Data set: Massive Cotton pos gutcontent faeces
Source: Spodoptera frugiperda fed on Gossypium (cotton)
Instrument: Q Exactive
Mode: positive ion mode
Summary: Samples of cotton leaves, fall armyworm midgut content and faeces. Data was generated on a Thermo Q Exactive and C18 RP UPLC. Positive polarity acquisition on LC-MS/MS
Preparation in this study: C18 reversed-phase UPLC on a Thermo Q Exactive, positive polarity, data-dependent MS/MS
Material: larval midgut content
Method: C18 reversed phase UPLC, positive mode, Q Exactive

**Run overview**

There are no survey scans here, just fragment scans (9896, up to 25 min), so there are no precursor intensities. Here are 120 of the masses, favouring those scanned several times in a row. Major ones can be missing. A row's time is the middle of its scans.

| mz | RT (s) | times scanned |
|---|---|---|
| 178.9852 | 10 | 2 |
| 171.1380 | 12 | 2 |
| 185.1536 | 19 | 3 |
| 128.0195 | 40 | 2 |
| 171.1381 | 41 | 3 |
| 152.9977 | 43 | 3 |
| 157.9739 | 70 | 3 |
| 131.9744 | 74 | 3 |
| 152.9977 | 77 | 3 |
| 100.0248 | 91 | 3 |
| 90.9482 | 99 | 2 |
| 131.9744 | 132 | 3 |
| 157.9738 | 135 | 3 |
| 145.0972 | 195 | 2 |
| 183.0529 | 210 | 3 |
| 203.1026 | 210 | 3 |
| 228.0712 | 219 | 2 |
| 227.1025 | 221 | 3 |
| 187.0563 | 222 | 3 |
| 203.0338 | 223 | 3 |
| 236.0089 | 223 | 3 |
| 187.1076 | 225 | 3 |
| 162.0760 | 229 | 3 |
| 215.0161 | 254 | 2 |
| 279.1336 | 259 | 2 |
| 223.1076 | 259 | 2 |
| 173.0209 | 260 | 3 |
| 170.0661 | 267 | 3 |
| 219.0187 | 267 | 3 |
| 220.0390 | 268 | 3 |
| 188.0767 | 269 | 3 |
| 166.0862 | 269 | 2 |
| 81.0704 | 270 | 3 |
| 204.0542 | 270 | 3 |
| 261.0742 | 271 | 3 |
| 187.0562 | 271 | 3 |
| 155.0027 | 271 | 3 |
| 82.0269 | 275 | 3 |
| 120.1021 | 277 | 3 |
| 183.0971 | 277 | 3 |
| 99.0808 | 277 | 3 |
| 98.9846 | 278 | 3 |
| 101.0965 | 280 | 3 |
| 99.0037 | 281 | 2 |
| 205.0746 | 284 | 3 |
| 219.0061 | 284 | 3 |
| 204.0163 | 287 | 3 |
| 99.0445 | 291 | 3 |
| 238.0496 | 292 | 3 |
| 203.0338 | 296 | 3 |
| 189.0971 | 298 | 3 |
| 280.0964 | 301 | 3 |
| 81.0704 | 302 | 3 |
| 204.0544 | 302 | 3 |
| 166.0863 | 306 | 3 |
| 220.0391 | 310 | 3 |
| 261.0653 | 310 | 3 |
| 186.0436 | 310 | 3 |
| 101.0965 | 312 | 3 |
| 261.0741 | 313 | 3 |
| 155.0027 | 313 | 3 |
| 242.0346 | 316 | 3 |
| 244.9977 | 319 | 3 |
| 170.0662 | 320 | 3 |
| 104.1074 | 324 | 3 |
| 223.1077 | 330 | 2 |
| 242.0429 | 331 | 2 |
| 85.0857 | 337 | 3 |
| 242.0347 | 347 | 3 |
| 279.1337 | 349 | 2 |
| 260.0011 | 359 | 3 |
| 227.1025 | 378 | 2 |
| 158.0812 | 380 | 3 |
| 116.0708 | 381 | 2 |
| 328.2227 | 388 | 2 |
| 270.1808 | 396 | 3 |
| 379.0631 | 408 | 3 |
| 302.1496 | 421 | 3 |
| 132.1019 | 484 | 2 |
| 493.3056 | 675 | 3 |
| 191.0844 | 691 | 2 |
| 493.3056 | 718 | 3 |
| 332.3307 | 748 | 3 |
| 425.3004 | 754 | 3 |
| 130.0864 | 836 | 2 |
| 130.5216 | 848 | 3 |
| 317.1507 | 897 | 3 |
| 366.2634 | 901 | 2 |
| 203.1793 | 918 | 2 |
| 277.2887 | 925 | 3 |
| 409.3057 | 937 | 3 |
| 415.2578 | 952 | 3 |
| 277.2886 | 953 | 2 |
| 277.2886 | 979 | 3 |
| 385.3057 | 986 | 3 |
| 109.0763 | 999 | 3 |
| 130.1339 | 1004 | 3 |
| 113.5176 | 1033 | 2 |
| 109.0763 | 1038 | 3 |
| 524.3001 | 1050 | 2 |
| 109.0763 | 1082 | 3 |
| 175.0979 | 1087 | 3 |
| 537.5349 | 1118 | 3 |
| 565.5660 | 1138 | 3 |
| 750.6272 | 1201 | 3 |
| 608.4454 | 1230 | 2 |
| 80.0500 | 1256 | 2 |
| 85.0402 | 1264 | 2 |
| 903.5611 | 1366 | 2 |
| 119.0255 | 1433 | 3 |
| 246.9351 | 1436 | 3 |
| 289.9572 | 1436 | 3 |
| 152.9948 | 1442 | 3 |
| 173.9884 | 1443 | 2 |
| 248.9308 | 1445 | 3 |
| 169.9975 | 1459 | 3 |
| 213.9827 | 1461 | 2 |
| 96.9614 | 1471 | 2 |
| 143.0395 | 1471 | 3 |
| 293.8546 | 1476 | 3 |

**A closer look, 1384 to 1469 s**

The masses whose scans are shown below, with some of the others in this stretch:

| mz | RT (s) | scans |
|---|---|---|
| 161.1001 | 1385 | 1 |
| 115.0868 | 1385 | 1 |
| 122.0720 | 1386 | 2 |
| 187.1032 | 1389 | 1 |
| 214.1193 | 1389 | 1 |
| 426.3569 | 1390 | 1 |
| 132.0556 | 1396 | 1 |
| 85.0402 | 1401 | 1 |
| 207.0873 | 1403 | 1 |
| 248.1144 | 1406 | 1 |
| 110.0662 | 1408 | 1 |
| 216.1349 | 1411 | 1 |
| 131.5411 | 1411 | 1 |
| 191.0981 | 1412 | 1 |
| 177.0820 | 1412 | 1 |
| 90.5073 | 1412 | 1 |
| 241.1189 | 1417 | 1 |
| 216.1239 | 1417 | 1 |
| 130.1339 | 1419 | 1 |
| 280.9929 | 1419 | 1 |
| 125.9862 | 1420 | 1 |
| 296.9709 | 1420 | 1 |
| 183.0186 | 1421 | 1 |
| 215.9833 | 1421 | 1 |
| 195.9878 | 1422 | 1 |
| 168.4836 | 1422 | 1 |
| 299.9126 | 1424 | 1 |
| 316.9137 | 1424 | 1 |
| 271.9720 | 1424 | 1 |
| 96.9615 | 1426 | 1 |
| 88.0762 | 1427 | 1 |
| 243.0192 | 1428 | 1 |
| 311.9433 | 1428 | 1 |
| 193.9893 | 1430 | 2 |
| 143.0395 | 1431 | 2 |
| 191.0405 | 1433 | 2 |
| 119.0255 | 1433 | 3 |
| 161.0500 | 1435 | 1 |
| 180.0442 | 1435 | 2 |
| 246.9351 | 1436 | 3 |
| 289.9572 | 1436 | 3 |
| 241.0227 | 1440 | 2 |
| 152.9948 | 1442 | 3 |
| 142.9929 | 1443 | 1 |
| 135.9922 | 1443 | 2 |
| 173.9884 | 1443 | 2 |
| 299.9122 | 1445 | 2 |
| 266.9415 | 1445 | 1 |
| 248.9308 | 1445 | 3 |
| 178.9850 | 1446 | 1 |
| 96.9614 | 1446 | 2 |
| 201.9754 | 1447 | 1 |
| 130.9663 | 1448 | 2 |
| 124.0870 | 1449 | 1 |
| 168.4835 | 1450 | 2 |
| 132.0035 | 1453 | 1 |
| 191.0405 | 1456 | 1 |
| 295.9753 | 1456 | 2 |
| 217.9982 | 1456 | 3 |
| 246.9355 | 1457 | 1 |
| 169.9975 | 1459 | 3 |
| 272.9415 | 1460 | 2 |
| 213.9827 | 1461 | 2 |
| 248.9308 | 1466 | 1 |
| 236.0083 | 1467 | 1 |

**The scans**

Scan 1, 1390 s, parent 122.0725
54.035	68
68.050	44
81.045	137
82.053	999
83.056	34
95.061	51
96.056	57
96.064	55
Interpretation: Likely formula C6H7N3 ([M+H]+, ion C6H8N3+).
Assigned peaks:
m/z 54.035 C3H4N+ loss of C3H4N2
m/z 68.050 C4H6N+ loss of C2H2N2
m/z 81.045 C4H5N2+ loss of C2H3N
m/z 95.061 C5H7N2+ loss of HCN
m/z 96.056 C4H6N3+ loss of C2H2

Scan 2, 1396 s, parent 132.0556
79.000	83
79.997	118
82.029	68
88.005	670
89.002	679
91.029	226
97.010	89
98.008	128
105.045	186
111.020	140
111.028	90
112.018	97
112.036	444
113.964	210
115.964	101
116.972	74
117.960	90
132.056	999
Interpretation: Ion formula C7H6N3+; adduct and structure open. May be an in-source fragment.

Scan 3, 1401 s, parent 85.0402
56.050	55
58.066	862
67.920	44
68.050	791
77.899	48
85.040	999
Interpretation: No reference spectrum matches. No formula scored well.

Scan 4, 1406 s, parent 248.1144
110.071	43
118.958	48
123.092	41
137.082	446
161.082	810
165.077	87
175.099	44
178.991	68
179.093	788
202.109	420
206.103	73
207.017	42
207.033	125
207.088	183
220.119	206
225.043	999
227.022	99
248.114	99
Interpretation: Ion formula probably C11H14N5O2+.
Assigned peaks:
m/z 110.071 C5H8N3+ loss of C6H6N2O2
m/z 123.092 C7H11N2+ loss of C4H3N3O2
m/z 137.082 C6H9N4+ loss of C5H5NO2
m/z 161.082 C8H9N4+ loss of C3H5NO2
m/z 165.077 C7H9N4O+ loss of C4H5NO
m/z 175.099 C9H11N4+ loss of C2H3NO2
m/z 179.093 C8H11N4O+ loss of C3H3NO
m/z 202.109 C10H12N5+ loss of CH2O2
m/z 206.103 C9H12N5O+ loss of C2H2O
m/z 207.088 C9H11N4O2+ loss of C2H3N
m/z 220.119 C10H14N5O+ loss of CO
m/z 248.114 C11H14N5O2+ precursor

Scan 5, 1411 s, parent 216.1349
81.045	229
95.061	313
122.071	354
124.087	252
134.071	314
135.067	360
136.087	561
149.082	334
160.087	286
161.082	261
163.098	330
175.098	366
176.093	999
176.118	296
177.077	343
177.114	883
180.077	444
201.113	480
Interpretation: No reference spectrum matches. No formula scored well. Small ions: 124.087 C6H10N3+, 95.061 C5H7N2+, 81.045 C4H5N2+.

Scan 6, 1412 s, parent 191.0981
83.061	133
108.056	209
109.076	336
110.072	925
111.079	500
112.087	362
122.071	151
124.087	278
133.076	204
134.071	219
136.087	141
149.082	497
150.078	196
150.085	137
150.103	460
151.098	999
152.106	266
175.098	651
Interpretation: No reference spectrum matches. No formula scored well. Small ions: 112.087 C5H10N3+, 83.061 C4H7N2+.

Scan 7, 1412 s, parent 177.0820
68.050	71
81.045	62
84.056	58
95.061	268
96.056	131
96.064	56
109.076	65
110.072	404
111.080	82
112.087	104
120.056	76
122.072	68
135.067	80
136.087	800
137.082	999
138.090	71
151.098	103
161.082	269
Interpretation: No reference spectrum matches. No formula scored well. Small ions: 112.087 C5H10N3+, 84.056 C3H6N3+, 68.050 C4H6N+.

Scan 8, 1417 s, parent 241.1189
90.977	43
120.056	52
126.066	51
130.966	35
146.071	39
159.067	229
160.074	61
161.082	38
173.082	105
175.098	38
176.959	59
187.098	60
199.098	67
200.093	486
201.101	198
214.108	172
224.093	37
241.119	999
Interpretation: Ion formula probably C12H13N6+. Another ion of the same compound would help confirm this.
Assigned peaks:
m/z 120.056 C6H6N3+ loss of C6H7N3
m/z 146.071 C8H8N3+ loss of C4H5N3
m/z 159.067 C8H7N4+ loss of C4H6N2
m/z 160.074 C8H8N4+•
m/z 161.082 C8H9N4+ loss of C4H4N2
m/z 173.082 C9H9N4+ loss of C3H4N2
m/z 175.098 C9H11N4+ loss of C3H2N2
m/z 187.098 C10H11N4+ loss of C2H2N2
m/z 199.098 C11H11N4+ loss of CH2N2
m/z 200.093 C10H10N5+ loss of C2H3N
m/z 201.101 C10H11N5+•
m/z 241.119 C12H13N6+ precursor

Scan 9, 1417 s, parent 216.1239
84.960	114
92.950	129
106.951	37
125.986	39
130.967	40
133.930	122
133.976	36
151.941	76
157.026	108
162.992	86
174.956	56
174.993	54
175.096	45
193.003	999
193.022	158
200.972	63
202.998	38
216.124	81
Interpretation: Ion formula probably C11H14N5+. A better scan would help confirm this. Much of the strong signal is not assigned to this ion.

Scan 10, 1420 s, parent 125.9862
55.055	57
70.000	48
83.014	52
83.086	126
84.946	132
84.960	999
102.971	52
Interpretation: Reads as inorganic or metal-containing ion.

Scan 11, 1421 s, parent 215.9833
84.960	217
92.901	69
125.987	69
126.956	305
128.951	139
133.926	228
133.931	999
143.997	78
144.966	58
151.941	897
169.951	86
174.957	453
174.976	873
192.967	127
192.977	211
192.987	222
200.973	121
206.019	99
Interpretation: Reads as inorganic or metal-containing ion.

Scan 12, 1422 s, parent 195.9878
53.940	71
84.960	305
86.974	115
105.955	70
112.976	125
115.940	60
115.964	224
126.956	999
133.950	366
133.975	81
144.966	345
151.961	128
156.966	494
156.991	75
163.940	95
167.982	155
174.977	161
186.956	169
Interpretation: Reads as inorganic or metal-containing ion.

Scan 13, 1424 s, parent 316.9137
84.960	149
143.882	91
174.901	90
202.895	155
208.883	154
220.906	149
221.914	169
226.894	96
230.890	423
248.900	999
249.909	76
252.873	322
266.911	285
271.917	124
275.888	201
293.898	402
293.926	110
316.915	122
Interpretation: Reads as inorganic or metal-containing ion.

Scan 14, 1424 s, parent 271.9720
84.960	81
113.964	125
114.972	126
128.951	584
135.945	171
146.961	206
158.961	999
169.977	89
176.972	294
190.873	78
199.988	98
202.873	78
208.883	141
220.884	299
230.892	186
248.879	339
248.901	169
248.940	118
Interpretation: Reads as inorganic or metal-containing ion.

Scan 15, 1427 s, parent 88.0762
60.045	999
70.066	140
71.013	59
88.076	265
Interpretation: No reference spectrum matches. No formula scored well. Losses from the precursor: H2O to 70.066, C2H4 to 60.045. Small ions: 70.066 C4H8N+, 60.045 C2H6NO+.

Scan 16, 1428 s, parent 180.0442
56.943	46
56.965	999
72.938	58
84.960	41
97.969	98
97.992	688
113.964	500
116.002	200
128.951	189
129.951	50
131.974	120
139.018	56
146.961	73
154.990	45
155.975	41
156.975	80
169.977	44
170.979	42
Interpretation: Reads as calcium adduct ion (CaC6H10N3O+).

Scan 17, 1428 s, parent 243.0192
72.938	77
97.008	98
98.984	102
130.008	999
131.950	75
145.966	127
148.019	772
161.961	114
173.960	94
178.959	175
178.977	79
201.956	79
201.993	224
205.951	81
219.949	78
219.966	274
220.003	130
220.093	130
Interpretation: Reads as iron adduct ion (FeC8H13NO4+).

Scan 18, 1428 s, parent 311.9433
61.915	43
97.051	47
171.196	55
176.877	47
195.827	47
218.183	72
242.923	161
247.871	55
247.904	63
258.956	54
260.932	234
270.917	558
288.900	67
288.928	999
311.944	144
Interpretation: Reads as inorganic or metal-containing ion.

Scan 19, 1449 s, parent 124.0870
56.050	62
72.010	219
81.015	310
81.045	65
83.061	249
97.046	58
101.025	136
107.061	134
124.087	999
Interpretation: Ion formula C6H10N3+; adduct and structure open.

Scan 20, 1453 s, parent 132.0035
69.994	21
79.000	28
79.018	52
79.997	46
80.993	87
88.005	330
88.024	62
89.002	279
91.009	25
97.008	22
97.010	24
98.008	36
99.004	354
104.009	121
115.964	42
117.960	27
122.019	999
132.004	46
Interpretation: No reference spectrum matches. No formula scored well. Losses from the precursor: CO to 104.009.

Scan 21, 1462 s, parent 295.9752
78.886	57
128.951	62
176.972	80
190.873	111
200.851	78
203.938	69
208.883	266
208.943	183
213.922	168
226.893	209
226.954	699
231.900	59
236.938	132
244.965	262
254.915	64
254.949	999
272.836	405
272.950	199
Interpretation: Reads as inorganic or metal-containing ion.

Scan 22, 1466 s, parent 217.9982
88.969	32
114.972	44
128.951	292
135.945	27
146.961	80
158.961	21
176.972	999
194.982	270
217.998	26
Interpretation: Reads as inorganic or metal-containing ion.

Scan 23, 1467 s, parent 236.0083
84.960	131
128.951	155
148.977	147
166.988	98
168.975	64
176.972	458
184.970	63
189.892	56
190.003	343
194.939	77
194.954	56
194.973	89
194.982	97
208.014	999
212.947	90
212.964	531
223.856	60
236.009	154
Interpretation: Reads as inorganic or metal-containing ion.

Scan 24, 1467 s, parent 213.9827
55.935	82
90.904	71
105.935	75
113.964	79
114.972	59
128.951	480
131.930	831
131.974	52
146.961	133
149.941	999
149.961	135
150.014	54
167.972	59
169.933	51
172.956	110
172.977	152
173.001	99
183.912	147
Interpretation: Reads as inorganic or metal-containing ion.

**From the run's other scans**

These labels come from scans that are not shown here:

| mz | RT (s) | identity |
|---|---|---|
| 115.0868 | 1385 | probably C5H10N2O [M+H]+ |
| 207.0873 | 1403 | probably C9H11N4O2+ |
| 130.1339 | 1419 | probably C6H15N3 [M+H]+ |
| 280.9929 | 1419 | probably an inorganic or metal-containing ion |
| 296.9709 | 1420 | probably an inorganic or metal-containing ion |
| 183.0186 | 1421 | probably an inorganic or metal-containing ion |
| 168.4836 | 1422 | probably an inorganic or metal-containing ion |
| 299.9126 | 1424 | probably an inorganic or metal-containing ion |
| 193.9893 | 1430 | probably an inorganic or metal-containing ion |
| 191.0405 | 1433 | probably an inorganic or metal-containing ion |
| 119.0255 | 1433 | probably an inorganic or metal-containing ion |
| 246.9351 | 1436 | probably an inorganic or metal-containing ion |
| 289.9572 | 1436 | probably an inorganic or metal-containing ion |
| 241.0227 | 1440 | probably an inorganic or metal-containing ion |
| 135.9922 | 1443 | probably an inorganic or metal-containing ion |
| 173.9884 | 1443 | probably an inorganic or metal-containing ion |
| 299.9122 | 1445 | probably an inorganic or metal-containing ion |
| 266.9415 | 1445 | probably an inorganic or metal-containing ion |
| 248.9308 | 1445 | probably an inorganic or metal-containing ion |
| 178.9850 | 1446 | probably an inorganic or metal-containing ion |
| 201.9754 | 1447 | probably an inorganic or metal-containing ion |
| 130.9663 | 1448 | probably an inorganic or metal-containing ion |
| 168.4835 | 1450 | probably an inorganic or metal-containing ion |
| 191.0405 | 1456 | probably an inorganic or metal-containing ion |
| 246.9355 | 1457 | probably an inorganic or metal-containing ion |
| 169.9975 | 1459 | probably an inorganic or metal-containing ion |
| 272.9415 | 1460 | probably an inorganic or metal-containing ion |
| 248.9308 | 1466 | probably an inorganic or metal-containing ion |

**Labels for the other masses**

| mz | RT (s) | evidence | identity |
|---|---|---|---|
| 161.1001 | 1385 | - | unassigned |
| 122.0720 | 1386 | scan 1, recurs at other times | probably C6H7N3 [M+H]+ (perhaps background, or a peak's tail) |
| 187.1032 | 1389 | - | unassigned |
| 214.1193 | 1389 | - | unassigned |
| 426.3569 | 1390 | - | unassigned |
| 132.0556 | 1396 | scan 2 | probably C7H6N3+ |
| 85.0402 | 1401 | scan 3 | unassigned |
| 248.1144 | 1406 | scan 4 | tentatively C11H14N5O2+ |
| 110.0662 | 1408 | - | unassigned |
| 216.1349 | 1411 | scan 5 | unassigned |
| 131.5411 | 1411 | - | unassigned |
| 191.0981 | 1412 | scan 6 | unassigned |
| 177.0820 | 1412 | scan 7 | unassigned |
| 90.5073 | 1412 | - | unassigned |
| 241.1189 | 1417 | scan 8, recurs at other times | tentatively C12H13N6+ (perhaps background, or a peak's tail) |
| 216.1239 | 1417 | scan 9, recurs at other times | tentatively C11H14N5+ (the spectrum may be mixed) (perhaps background, or a peak's tail) |
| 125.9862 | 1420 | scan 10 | probably an inorganic or metal-containing ion |
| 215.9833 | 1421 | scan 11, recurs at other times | probably an inorganic or metal-containing ion (perhaps background, or a peak's tail) |
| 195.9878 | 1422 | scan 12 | probably an inorganic or metal-containing ion |
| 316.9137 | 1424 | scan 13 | probably an inorganic or metal-containing ion |
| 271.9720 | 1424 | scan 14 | probably an inorganic or metal-containing ion |
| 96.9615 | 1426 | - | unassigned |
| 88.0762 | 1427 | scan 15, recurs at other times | unassigned (perhaps background, or a peak's tail) |
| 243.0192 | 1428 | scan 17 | probably an iron adduct ion |
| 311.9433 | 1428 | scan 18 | probably an inorganic or metal-containing ion |
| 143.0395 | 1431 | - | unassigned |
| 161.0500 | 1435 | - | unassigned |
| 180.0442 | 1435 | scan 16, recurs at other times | probably a calcium adduct ion (perhaps background, or a peak's tail) |
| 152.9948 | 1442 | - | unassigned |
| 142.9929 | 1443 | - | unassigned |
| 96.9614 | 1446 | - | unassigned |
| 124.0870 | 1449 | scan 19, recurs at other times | probably C6H10N3+ (perhaps background, or a peak's tail) |
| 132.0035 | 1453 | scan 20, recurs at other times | unassigned (perhaps background, or a peak's tail) |
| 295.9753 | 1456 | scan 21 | probably an inorganic or metal-containing ion |
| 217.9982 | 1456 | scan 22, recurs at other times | probably an inorganic or metal-containing ion (perhaps background, or a peak's tail) |
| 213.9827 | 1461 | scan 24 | probably an inorganic or metal-containing ion |
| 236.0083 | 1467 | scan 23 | probably an inorganic or metal-containing ion |